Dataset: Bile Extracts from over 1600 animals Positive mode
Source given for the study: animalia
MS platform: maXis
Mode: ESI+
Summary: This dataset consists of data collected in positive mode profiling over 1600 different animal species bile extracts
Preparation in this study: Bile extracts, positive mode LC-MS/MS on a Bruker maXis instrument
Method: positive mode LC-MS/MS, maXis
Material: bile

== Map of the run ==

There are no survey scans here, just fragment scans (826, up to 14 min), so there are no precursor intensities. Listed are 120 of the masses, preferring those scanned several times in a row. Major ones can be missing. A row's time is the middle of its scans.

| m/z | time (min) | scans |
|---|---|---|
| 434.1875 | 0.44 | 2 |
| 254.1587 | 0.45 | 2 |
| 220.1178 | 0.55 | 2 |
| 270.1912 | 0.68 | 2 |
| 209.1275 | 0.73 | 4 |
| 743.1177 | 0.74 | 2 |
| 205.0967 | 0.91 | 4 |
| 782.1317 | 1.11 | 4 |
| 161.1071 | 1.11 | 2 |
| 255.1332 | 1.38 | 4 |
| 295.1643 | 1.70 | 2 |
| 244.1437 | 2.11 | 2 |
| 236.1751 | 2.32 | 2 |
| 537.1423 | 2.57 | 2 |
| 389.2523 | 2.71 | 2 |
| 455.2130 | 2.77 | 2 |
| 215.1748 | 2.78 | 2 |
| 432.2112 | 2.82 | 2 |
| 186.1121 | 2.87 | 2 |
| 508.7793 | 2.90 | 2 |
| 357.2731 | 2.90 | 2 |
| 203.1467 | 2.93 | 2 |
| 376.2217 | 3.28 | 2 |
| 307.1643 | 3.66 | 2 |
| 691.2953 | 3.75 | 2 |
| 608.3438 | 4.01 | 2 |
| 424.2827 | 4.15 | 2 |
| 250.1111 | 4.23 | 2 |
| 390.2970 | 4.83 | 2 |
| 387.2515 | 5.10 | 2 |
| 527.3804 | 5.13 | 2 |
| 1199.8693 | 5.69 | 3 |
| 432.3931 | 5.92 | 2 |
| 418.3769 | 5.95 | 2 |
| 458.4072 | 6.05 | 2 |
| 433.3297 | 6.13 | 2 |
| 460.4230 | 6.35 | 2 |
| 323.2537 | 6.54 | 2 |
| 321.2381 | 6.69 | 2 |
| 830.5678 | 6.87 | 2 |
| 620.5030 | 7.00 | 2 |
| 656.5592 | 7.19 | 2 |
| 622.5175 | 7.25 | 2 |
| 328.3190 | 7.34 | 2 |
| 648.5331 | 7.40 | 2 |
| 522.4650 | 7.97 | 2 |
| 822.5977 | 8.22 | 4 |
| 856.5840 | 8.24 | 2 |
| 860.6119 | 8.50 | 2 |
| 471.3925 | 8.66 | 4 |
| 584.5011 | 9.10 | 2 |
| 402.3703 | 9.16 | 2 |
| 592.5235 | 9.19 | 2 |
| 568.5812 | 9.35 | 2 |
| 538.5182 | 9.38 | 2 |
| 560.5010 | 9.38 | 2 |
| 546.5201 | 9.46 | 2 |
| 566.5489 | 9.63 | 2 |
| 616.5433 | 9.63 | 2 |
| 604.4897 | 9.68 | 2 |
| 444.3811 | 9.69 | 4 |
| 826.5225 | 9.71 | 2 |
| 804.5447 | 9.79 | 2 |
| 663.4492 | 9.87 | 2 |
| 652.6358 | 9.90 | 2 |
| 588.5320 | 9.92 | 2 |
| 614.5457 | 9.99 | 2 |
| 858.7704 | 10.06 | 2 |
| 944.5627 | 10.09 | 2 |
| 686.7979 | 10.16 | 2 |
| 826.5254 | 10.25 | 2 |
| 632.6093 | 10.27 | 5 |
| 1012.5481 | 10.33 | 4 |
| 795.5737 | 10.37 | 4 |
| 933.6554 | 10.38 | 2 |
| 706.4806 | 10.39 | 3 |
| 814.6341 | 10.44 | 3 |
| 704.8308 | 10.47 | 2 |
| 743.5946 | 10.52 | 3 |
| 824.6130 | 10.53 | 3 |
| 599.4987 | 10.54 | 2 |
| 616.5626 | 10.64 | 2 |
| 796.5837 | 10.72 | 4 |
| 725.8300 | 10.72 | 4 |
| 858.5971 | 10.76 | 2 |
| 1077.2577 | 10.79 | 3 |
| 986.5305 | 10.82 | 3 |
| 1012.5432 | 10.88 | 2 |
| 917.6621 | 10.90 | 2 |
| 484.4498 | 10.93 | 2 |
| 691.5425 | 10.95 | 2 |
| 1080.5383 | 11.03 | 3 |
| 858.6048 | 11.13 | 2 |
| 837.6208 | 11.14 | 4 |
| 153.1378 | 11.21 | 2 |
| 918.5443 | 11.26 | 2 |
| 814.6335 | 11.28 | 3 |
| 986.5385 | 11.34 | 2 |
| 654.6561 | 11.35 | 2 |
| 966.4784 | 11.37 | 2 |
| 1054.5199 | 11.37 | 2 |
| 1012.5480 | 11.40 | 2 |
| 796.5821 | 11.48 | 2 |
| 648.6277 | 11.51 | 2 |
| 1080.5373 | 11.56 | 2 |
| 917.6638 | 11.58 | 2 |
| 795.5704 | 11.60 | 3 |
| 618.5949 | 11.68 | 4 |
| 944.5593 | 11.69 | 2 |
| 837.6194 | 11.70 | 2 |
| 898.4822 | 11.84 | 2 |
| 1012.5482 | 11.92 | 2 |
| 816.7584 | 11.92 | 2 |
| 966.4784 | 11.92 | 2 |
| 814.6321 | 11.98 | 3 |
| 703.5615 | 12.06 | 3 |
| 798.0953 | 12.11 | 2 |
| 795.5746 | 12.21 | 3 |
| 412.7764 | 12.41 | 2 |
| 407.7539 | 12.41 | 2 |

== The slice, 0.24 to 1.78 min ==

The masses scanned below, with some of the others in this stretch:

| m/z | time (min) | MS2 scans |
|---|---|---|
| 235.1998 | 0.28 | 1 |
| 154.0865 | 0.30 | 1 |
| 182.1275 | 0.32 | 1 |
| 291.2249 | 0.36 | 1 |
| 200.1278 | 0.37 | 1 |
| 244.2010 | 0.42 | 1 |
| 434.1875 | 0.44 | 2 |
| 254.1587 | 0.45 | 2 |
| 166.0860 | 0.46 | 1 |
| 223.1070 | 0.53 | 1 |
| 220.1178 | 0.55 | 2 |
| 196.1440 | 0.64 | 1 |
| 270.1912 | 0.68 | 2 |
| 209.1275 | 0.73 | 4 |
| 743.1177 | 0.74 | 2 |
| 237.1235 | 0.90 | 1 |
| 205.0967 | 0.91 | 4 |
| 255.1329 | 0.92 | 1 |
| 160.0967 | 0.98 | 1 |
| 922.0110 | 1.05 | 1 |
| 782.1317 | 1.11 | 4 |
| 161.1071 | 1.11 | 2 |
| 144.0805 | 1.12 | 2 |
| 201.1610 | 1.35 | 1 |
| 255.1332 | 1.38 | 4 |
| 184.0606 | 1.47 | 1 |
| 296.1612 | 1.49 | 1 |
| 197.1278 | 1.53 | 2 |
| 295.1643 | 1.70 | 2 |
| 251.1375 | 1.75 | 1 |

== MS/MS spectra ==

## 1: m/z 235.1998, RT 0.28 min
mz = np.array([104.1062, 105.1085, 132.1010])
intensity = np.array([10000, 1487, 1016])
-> By mass alone: 104.1062 C5H14NO+. Candidate ion formulas, none certain: C11H27N2O3+ 0.08.

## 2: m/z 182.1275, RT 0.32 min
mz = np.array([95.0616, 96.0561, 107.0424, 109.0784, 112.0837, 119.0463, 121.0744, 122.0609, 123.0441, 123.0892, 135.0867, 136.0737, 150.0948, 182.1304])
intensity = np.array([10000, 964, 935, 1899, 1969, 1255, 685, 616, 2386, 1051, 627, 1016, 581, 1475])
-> C9H16N3O+; most likely C9H15N3O as [M+H]+. No structure assigned. (p = 0.77).
Annotated peaks: m/z 95.0616 C5H7N2+ (C4H9NO lost); m/z 96.0561 C4H6N3+ (C5H10O lost); m/z 121.0744 C7H9N2+ (C2H7NO lost); m/z 122.0609 C7H8NO+ (C2H8N2 lost); m/z 182.1304 C9H16N3O+ (precursor)

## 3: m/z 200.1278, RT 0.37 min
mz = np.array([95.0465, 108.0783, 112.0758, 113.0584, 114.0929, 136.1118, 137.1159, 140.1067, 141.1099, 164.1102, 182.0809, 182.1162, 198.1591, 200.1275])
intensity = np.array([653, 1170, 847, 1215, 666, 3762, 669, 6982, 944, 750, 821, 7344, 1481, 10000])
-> Mass differences fit C2H4O2 to 140.1067, CH2O2 + H2O to 136.1118. Candidate ion formulas, none certain: C10H18NO3+ 0.94. Top candidate: [M+H]+ of C10H17NO3. Under C10H18NO3+: fragments: 182.1162 C10H16NO2+, 140.1067 C8H14NO+, 136.1118 C9H14N+, 113.0584 C6H9O2+, 112.0758 C6H10NO+.

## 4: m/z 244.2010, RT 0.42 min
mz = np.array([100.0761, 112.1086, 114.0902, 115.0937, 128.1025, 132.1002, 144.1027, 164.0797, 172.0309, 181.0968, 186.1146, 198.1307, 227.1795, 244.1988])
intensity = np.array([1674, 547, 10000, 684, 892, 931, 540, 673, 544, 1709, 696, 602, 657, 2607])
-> Ion formula probably C12H26N3O2+. (p = 0.53).
Annotated peaks: m/z 100.0761 C5H10NO+; m/z 114.0902 C6H12NO+; m/z 132.1002 C6H14NO2+; m/z 144.1027 C7H14NO2+; m/z 244.1988 C12H26N3O2+ (precursor)

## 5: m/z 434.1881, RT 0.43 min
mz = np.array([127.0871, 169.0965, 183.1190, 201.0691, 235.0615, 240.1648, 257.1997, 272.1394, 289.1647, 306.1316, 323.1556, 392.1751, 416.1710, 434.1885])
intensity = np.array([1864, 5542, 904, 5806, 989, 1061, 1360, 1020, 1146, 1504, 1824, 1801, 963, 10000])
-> C17H32N5O4S2+; most likely C17H31N5O4S2 as [M+H]+. No structure assigned. A better scan would help confirm this. (p = 0.81).
Annotated peaks: m/z 127.0871 C6H11N2O+; m/z 169.0965 C8H13N2O2+; m/z 183.1190 C11H19S+; m/z 240.1648 C7H22N5O4+; m/z 306.1316 C12H24N3O2S2+; m/z 392.1751 C15H30N5O3S2+ (C2H2O lost); m/z 434.1885 C17H32N5O4S2+ (precursor)

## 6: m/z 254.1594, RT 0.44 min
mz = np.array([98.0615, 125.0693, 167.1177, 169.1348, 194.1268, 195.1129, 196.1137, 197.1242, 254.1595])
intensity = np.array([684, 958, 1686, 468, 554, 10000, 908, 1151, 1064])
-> [M+H]+ of C11H19N5O2; a weak lead is Verpacamide A, NC(N)=NCCCC1NC(=O)C2CCCN2C1=O or something close to it. A better scan would help confirm this. (p = 0.53).
Annotated peaks: m/z 167.1177 C9H15N2O+ (C2H5N3O lost); m/z 169.1348 C9H17N2O+ (C2H3N3O lost); m/z 194.1268 C10H16N3O+ (CH4N2O lost); m/z 195.1129 C10H15N2O2+ (CH5N3 lost); m/z 254.1595 C11H20N5O2+ (precursor)

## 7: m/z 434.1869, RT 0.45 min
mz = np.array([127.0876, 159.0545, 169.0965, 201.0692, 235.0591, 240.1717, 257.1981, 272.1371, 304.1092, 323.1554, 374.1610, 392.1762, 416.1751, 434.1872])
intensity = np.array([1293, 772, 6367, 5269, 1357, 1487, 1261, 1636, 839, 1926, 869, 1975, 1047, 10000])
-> C17H32N5O4S2+; most likely C17H31N5O4S2 as [M+H]+. No structure assigned. (p = 0.82).
Annotated peaks: m/z 127.0876 C6H11N2O+; m/z 159.0545 C9H7N2O+; m/z 169.0965 C8H13N2O2+; m/z 392.1762 C15H30N5O3S2+ (C2H2O lost); m/z 416.1751 C17H30N5O3S2+ (H2O lost); m/z 434.1872 C17H32N5O4S2+ (precursor)

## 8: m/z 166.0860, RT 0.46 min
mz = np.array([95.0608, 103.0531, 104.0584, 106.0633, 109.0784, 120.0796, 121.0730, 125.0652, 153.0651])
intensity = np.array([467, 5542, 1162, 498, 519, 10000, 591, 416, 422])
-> C9H12NO2+; most likely C9H11NO2 as [M+H]+. No structure assigned. A better scan would help confirm this. (p = 0.78).
Structure candidates for C9H11NO2 [M+H]+, most likely first: Phenylalanine, NC(Cc1ccccc1)C(=O)O 0.11; something else 0.89
Annotated peaks: m/z 103.0531 C8H7+ (CH5NO2 lost); m/z 120.0796 C8H10N+ (CH2O2 lost)

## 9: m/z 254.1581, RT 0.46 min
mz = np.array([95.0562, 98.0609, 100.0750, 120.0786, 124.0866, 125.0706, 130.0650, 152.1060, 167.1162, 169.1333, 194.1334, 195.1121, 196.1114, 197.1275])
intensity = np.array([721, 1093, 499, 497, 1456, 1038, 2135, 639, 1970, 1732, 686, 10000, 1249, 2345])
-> Ion formula probably C11H20N5O2+. A better scan would help confirm this. (p = 0.67).
Structure candidates for C11H19N5O2 [M+H]+, most likely first: Verpacamide A, NC(N)=NCCCC1NC(=O)C2CCCN2C1=O 0.39; something else 0.61
Annotated peaks: m/z 98.0609 C5H8NO+; m/z 100.0750 C5H10NO+; m/z 124.0866 C6H10N3+; m/z 125.0706 C6H9N2O+; m/z 130.0650 C9H8N+; m/z 152.1060 C9H14NO+; m/z 169.1333 C9H17N2O+ (C2H3N3O lost); m/z 195.1121 C10H15N2O2+ (CH5N3 lost); m/z 197.1275 C10H17N2O2+ (CH3N3 lost)

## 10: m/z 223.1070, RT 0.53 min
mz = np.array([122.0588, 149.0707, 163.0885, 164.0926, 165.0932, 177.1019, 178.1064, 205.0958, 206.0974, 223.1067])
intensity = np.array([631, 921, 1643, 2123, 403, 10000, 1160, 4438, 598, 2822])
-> C11H15N2O3+; most likely C11H14N2O3 as [M+H]+. No structure assigned. (p = 0.83).
Annotated peaks: m/z 122.0588 C7H8NO+; m/z 149.0707 C8H9N2O+ (C3H6O2 lost); m/z 177.1019 C10H13N2O+ (CH2O2 lost); m/z 205.0958 C11H13N2O2+ (H2O lost); m/z 223.1067 C11H15N2O3+ (precursor)

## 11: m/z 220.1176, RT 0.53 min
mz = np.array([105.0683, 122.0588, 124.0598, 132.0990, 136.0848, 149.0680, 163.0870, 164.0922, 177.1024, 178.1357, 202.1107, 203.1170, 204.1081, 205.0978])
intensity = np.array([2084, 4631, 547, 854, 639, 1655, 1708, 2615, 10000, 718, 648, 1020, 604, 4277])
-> Ion formula probably C9H18NO5+. A better scan would help confirm this. Some main peaks are unassigned, so the spectrum may be mixed.

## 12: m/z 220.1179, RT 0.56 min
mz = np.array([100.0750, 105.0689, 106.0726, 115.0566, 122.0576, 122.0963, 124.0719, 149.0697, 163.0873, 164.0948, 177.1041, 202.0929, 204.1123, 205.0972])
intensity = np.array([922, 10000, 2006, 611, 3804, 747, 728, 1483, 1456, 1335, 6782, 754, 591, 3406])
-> Ion formula probably C9H18NO5+. A better scan would help confirm this.

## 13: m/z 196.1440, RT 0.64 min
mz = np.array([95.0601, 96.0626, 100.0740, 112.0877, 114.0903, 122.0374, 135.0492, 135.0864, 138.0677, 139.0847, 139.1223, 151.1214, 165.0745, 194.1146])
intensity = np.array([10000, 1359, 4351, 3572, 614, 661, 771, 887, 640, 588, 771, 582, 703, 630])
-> C10H18N3O+; most likely C10H17N3O as [M+H]+. No structure assigned. (p = 0.93).
Structure candidates for C10H17N3O [M+H]+, most likely first: histamine-C5:0, CCCCC(=O)NCCc1ncc[nH]1 0.22; N-[2-(1H-imidazol-4-yl)ethyl]-3-methylbutanamide, CC(C)CC(=O)NCCc1c[nH]cn1 0.07; something else 0.71
Annotated peaks: m/z 95.0601 C5H7N2+; m/z 100.0740 C5H10NO+ (C5H8N2 lost); m/z 112.0877 C5H10N3+ (C5H8O lost); m/z 139.1223 C8H15N2+ (C2H3NO lost); m/z 151.1214 C9H15N2+ (CH3NO lost)

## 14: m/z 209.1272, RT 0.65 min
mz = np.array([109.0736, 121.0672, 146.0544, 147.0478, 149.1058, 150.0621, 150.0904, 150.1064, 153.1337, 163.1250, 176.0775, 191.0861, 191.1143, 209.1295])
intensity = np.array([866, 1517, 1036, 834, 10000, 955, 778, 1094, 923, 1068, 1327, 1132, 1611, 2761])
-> Ion formula probably C11H17N2O2+. (p = 0.78).
Annotated peaks: m/z 149.1058 C9H13N2+ (C2H4O2 lost); m/z 150.0904 C9H12NO+ (C2H5NO lost); m/z 209.1295 C11H17N2O2+ (precursor)

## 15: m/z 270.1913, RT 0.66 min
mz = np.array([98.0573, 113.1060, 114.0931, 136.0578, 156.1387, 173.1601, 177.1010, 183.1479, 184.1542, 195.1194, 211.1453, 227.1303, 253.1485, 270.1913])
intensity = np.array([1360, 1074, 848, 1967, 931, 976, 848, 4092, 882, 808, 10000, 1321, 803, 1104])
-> C12H24N5O2+; most likely C12H23N5O2 as [M+H]+. No structure assigned. A better scan would help confirm this. (p = 0.76).
Structure candidates for C12H23N5O2 [M+H]+, most likely first: cyclo(L-Leu-Arg), CC(C)CC1NC(=O)C(CCCNC(=N)N)NC1=O 0.33; CCC(C)C1NC(=O)C(CCCNC(=N)N)NC1=O (in silico) 0.06; something else 0.61
Annotated peaks: m/z 113.1060 C6H13N2+; m/z 156.1387 C9H18NO+; m/z 177.1010 C10H13N2O+; m/z 183.1479 C10H19N2O+ (C2H5N3O lost); m/z 211.1453 C11H19N2O2+ (CH5N3 lost); m/z 270.1913 C12H24N5O2+ (precursor)

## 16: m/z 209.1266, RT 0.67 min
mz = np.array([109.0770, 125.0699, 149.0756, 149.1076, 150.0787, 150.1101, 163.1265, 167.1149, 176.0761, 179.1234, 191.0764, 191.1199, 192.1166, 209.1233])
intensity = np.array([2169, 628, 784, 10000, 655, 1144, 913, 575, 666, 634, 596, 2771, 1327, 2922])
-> Ion formula probably C11H17N2O2+. (p = 0.52).
Annotated peaks: m/z 109.0770 C6H9N2+; m/z 125.0699 C6H9N2O+ (C5H8O lost); m/z 149.1076 C9H13N2+ (C2H4O2 lost)

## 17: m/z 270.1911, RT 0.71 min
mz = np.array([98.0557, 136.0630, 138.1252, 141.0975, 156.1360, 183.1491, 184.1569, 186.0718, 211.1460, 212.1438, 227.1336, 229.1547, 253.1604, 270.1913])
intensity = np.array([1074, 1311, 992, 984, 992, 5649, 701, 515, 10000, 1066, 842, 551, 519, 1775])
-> Ion formula C12H24N5O2+; adduct and structure open. A better scan would help confirm this.

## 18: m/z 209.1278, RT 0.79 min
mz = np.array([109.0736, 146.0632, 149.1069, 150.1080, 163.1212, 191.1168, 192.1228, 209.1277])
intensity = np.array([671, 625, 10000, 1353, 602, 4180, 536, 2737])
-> Ion formula probably C11H17N2O2+. A better scan would help confirm this. (p = 0.76).
Annotated peaks: m/z 149.1069 C9H13N2+ (C2H4O2 lost); m/z 163.1212 C10H15N2+ (CH2O2 lost); m/z 191.1168 C11H15N2O+ (H2O lost); m/z 209.1277 C11H17N2O2+ (precursor)

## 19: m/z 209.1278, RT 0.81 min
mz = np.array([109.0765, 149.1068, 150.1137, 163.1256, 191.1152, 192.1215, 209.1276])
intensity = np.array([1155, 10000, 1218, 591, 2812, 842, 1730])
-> Ion formula probably C11H17N2O2+. A better scan would help confirm this. (p = 0.75).
Annotated peaks: m/z 109.0765 C6H9N2+; m/z 149.1068 C9H13N2+ (C2H4O2 lost); m/z 209.1276 C11H17N2O2+ (precursor)

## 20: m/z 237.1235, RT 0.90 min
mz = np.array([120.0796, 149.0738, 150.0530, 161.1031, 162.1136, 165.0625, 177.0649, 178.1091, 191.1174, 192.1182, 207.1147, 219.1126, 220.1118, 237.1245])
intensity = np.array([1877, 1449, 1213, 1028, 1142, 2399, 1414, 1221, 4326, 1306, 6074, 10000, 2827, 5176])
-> Ion formula probably C12H17N2O3+. (p = 0.80).
Annotated peaks: m/z 120.0796 C8H10N+; m/z 177.0649 C9H9N2O2+ (C3H8O lost); m/z 191.1174 C11H15N2O+ (CH2O2 lost); m/z 219.1126 C12H15N2O2+ (H2O lost); m/z 237.1245 C12H17N2O3+ (precursor)

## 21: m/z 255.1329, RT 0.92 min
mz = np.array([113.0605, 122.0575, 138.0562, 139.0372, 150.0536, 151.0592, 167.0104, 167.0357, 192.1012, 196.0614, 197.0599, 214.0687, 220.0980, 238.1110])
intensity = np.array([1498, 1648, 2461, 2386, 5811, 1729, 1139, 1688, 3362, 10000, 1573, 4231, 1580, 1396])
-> C12H19N2O4+; most likely C12H18N2O4 as [M+H]+. No structure assigned. (p = 0.87).
Annotated peaks: m/z 113.0605 C6H9O2+; m/z 138.0562 C7H8NO2+; m/z 139.0372 C7H7O3+; m/z 150.0536 C8H8NO2+; m/z 192.1012 C11H14NO2+ (CH5NO2 lost); m/z 196.0614 C9H10NO4+ (C3H9N lost); m/z 220.0980 C12H14NO3+ (H2O + NH3 lost)

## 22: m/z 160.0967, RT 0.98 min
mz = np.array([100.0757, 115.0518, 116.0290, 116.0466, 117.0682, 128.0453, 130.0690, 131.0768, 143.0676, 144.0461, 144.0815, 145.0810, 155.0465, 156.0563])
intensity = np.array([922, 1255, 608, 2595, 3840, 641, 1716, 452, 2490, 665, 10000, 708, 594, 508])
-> Ion formula C7H14NO3+; adduct and structure open. Some main peaks are unassigned, so the spectrum may be mixed.

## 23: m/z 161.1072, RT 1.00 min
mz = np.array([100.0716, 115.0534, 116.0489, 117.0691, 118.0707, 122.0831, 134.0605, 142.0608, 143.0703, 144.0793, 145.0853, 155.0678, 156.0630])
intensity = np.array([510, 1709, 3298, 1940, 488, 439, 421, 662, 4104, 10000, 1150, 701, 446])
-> [M+H]+ of C10H12N2, probably Tryptamine, NCCc1c[nH]c2ccccc12. (p = 0.80). Likely class: Indoles and derivatives.
Structure candidates for C10H12N2 [M+H]+, most likely first: Tryptamine, NCCc1c[nH]c2ccccc12 0.80; something else 0.20
Annotated peaks: m/z 115.0534 C9H7+ (CH6N2 lost); m/z 116.0489 C8H6N+ (C2H7N lost); m/z 117.0691 C9H9+ (CH4N2 lost); m/z 144.0793 C10H10N+ (NH3 lost)

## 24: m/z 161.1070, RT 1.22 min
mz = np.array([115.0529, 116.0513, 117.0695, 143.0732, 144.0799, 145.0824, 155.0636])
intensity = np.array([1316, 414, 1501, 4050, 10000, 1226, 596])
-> [M+H]+ of C10H12N2, probably Tryptamine, NCCc1c[nH]c2ccccc12. (p = 0.83). Likely class: Indoles and derivatives.
Structure candidates for C10H12N2 [M+H]+, most likely first: Tryptamine, NCCc1c[nH]c2ccccc12 0.83; something else 0.17
Annotated peaks: m/z 115.0529 C9H7+ (CH6N2 lost); m/z 117.0695 C9H9+ (CH4N2 lost); m/z 144.0799 C10H10N+ (NH3 lost)

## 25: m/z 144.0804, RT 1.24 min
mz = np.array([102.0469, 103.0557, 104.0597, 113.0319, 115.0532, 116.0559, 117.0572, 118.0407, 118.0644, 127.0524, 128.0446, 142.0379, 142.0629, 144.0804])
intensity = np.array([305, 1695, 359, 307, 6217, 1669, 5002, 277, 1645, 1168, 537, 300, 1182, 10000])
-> This mass peaks at the same time as that of scan 23, and the two masses fit one molecule, C10H12N2, as [M+H]+ there and [M+H-NH3]+ here. So this ion is probably C10H10N+.
Annotated peaks: m/z 115.0532 C9H7+ (CH3N lost); m/z 118.0644 C8H8N+ (C2H2 lost); m/z 144.0804 C10H10N+ (precursor)

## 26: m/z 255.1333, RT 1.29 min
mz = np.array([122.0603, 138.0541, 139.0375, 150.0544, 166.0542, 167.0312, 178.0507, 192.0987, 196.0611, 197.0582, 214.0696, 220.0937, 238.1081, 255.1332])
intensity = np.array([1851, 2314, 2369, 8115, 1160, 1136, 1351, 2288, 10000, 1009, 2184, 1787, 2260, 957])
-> C12H19N2O4+; most likely C12H18N2O4 as [M+H]+. No structure assigned. (p = 0.93).
Annotated peaks: m/z 122.0603 C7H8NO+; m/z 138.0541 C7H8NO2+; m/z 139.0375 C7H7O3+; m/z 150.0544 C8H8NO2+; m/z 178.0507 C9H8NO3+; m/z 196.0611 C9H10NO4+ (C3H9N lost); m/z 238.1081 C12H16NO4+ (NH3 lost); m/z 255.1332 C12H19N2O4+ (precursor)

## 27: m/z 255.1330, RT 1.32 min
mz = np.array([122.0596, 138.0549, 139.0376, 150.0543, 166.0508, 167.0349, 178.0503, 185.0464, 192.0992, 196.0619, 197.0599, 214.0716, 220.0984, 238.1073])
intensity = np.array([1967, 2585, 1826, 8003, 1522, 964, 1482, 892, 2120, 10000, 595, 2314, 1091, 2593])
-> C12H19N2O4+; most likely C12H18N2O4 as [M+H]+. No structure assigned. (p = 0.93).
Annotated peaks: m/z 122.0596 C7H8NO+; m/z 138.0549 C7H8NO2+; m/z 139.0376 C7H7O3+; m/z 150.0543 C8H8NO2+; m/z 166.0508 C8H8NO3+ (C4H11NO lost); m/z 167.0349 C8H7O4+ (C4H12N2 lost); m/z 178.0503 C9H8NO3+; m/z 196.0619 C9H10NO4+ (C3H9N lost); m/z 220.0984 C12H14NO3+ (H2O + NH3 lost); m/z 238.1073 C12H16NO4+ (NH3 lost)

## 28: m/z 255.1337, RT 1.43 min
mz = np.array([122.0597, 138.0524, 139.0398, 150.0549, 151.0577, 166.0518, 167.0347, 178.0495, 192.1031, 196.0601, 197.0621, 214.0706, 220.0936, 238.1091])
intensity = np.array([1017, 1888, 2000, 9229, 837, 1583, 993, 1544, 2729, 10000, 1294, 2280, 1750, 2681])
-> C12H19N2O4+; most likely C12H18N2O4 as [M+H]+. No structure assigned. (p = 0.94).
Annotated peaks: m/z 122.0597 C7H8NO+; m/z 139.0398 C7H7O3+; m/z 150.0549 C8H8NO2+; m/z 167.0347 C8H7O4+ (C4H12N2 lost); m/z 178.0495 C9H8NO3+; m/z 192.1031 C11H14NO2+ (CH5NO2 lost); m/z 196.0601 C9H10NO4+ (C3H9N lost); m/z 238.1091 C12H16NO4+ (NH3 lost)

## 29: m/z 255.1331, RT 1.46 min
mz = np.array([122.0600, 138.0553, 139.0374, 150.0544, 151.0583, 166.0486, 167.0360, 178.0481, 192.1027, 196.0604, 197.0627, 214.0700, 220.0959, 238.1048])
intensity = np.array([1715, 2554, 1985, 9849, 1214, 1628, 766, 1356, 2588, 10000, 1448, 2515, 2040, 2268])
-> C12H19N2O4+; most likely C12H18N2O4 as [M+H]+. No structure assigned. (p = 0.94).
Annotated peaks: m/z 122.0600 C7H8NO+; m/z 138.0553 C7H8NO2+; m/z 139.0374 C7H7O3+; m/z 150.0544 C8H8NO2+; m/z 166.0486 C8H8NO3+ (C4H11NO lost); m/z 178.0481 C9H8NO3+; m/z 192.1027 C11H14NO2+ (CH5NO2 lost); m/z 196.0604 C9H10NO4+ (C3H9N lost); m/z 220.0959 C12H14NO3+ (H2O + NH3 lost); m/z 238.1048 C12H16NO4+ (NH3 lost)

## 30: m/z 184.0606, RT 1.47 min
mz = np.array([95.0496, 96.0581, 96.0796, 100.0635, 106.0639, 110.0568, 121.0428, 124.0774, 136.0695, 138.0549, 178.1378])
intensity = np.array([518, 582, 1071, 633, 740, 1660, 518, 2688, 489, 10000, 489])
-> Ion formula probably C8H10NO4+. (p = 0.66).
Annotated peaks: m/z 95.0496 C6H7O+ (C2H3NO3 lost); m/z 96.0796 C6H10N+ (C2O4 lost); m/z 106.0639 C7H8N+ (CH2O4 lost); m/z 138.0549 C7H8NO2+ (CH2O2 lost)

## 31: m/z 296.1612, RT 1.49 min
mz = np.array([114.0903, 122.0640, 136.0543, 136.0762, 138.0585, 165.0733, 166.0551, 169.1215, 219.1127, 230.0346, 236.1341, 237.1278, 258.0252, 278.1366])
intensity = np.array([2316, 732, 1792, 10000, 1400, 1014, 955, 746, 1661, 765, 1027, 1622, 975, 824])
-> Candidate ion formulas, none certain: C12H27NO5P+ 0.15.

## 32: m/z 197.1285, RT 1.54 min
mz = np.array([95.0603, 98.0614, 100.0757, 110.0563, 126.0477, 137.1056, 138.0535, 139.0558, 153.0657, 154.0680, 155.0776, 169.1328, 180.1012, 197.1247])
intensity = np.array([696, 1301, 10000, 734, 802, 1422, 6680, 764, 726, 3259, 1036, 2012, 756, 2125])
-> C10H17N2O2+; most likely C10H16N2O2 as [M+H]+. No structure assigned. (p = 0.70).
Annotated peaks: m/z 95.0603 C5H7N2+; m/z 100.0757 C5H10NO+ (C5H7NO lost); m/z 137.1056 C8H13N2+ (C2H4O2 lost); m/z 138.0535 C7H8NO2+ (C3H9N lost); m/z 153.0657 C7H9N2O2+ (C3H8 lost); m/z 169.1328 C9H17N2O+ (CO lost); m/z 180.1012 C10H14NO2+ (NH3 lost)

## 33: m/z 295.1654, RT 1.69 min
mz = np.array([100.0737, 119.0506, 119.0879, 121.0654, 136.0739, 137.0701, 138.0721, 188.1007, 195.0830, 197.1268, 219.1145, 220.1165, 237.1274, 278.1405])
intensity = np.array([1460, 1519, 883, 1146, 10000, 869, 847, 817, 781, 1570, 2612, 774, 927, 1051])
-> Ion formula probably C15H23N2O4+. (p = 0.57). Likely class: Carboxylic acids and derivatives.
Annotated peaks: m/z 121.0654 C8H9O+; m/z 137.0701 C7H9N2O+; m/z 197.1268 C10H17N2O2+ (C5H6O2 lost); m/z 219.1145 C12H15N2O2+ (C3H8O2 lost); m/z 278.1405 C15H20NO4+ (NH3 lost)

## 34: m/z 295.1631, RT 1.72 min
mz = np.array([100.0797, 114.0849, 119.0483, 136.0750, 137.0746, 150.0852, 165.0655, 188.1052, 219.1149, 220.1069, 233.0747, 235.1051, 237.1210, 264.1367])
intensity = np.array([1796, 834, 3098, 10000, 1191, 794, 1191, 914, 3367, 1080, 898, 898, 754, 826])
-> Ion formula probably C15H23N2O4+. (p = 0.56). Likely class: Carboxylic acids and derivatives.
Annotated peaks: m/z 119.0483 C8H7O+; m/z 136.0750 C8H10NO+; m/z 165.0655 C8H9N2O2+; m/z 188.1052 C12H14NO+; m/z 235.1051 C12H15N2O3+ (C3H8O lost); m/z 237.1210 C12H17N2O3+ (C3H6O lost)

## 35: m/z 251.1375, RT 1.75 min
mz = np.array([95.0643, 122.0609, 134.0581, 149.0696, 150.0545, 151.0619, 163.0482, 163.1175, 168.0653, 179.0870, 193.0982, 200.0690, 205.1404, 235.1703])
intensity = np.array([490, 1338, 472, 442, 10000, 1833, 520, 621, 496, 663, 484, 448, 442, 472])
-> Candidate ion formulas, none certain: C13H19N2O3+ 0.40.

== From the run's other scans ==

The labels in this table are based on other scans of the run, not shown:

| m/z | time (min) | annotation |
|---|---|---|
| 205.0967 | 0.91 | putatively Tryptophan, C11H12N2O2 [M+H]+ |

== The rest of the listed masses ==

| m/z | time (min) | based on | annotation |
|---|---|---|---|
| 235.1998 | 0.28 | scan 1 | unlabelled |
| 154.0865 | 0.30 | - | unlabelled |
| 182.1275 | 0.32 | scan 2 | probably C9H15N3O [M+H]+ |
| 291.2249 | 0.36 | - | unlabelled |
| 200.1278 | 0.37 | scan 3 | unlabelled |
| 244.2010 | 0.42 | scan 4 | tentatively C12H26N3O2+ |
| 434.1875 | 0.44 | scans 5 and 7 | probably C17H31N5O4S2 [M+H]+ |
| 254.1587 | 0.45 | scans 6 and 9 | tentatively Verpacamide A or an isomer, C11H19N5O2 [M+H]+ |
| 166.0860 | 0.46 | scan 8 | probably C9H11NO2 [M+H]+ |
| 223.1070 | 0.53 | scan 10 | probably C11H14N2O3 [M+H]+ |
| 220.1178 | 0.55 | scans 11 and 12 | tentatively C9H18NO5+ (the spectrum may be mixed) |
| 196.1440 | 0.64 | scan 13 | probably C10H17N3O [M+H]+ |
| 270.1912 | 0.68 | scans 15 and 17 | probably C12H23N5O2 [M+H]+ |
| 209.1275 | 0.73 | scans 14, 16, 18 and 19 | tentatively C11H17N2O2+ |
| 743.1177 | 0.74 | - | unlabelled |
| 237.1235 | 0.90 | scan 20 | tentatively C12H17N2O3+ |
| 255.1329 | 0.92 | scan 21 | probably C12H18N2O4 [M+H]+ |
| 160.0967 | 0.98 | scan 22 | probably C7H14NO3+ (the spectrum may be mixed) |
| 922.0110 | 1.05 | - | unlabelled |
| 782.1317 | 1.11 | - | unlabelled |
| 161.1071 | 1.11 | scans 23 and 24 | likely Tryptamine, C10H12N2 [M+H]+ |
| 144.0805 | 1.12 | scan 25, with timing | probably [M+H-NH3]+ of the molecule that gives 161.1071 (likely Tryptamine) |
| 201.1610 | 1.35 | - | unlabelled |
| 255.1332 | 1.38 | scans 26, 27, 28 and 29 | probably C12H18N2O4 [M+H]+ |
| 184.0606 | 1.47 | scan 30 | tentatively C8H10NO4+ |
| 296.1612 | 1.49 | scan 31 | unlabelled |
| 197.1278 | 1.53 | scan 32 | probably C10H16N2O2 [M+H]+ |
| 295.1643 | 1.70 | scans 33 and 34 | tentatively C15H23N2O4+ |
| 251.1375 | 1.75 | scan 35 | unlabelled |

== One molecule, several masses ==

- At 1.11 min, 2 masses probably come from one molecule, likely Tryptamine (C10H12N2): 161.1071 [M+H]+ and 144.0805 [M+H-NH3]+.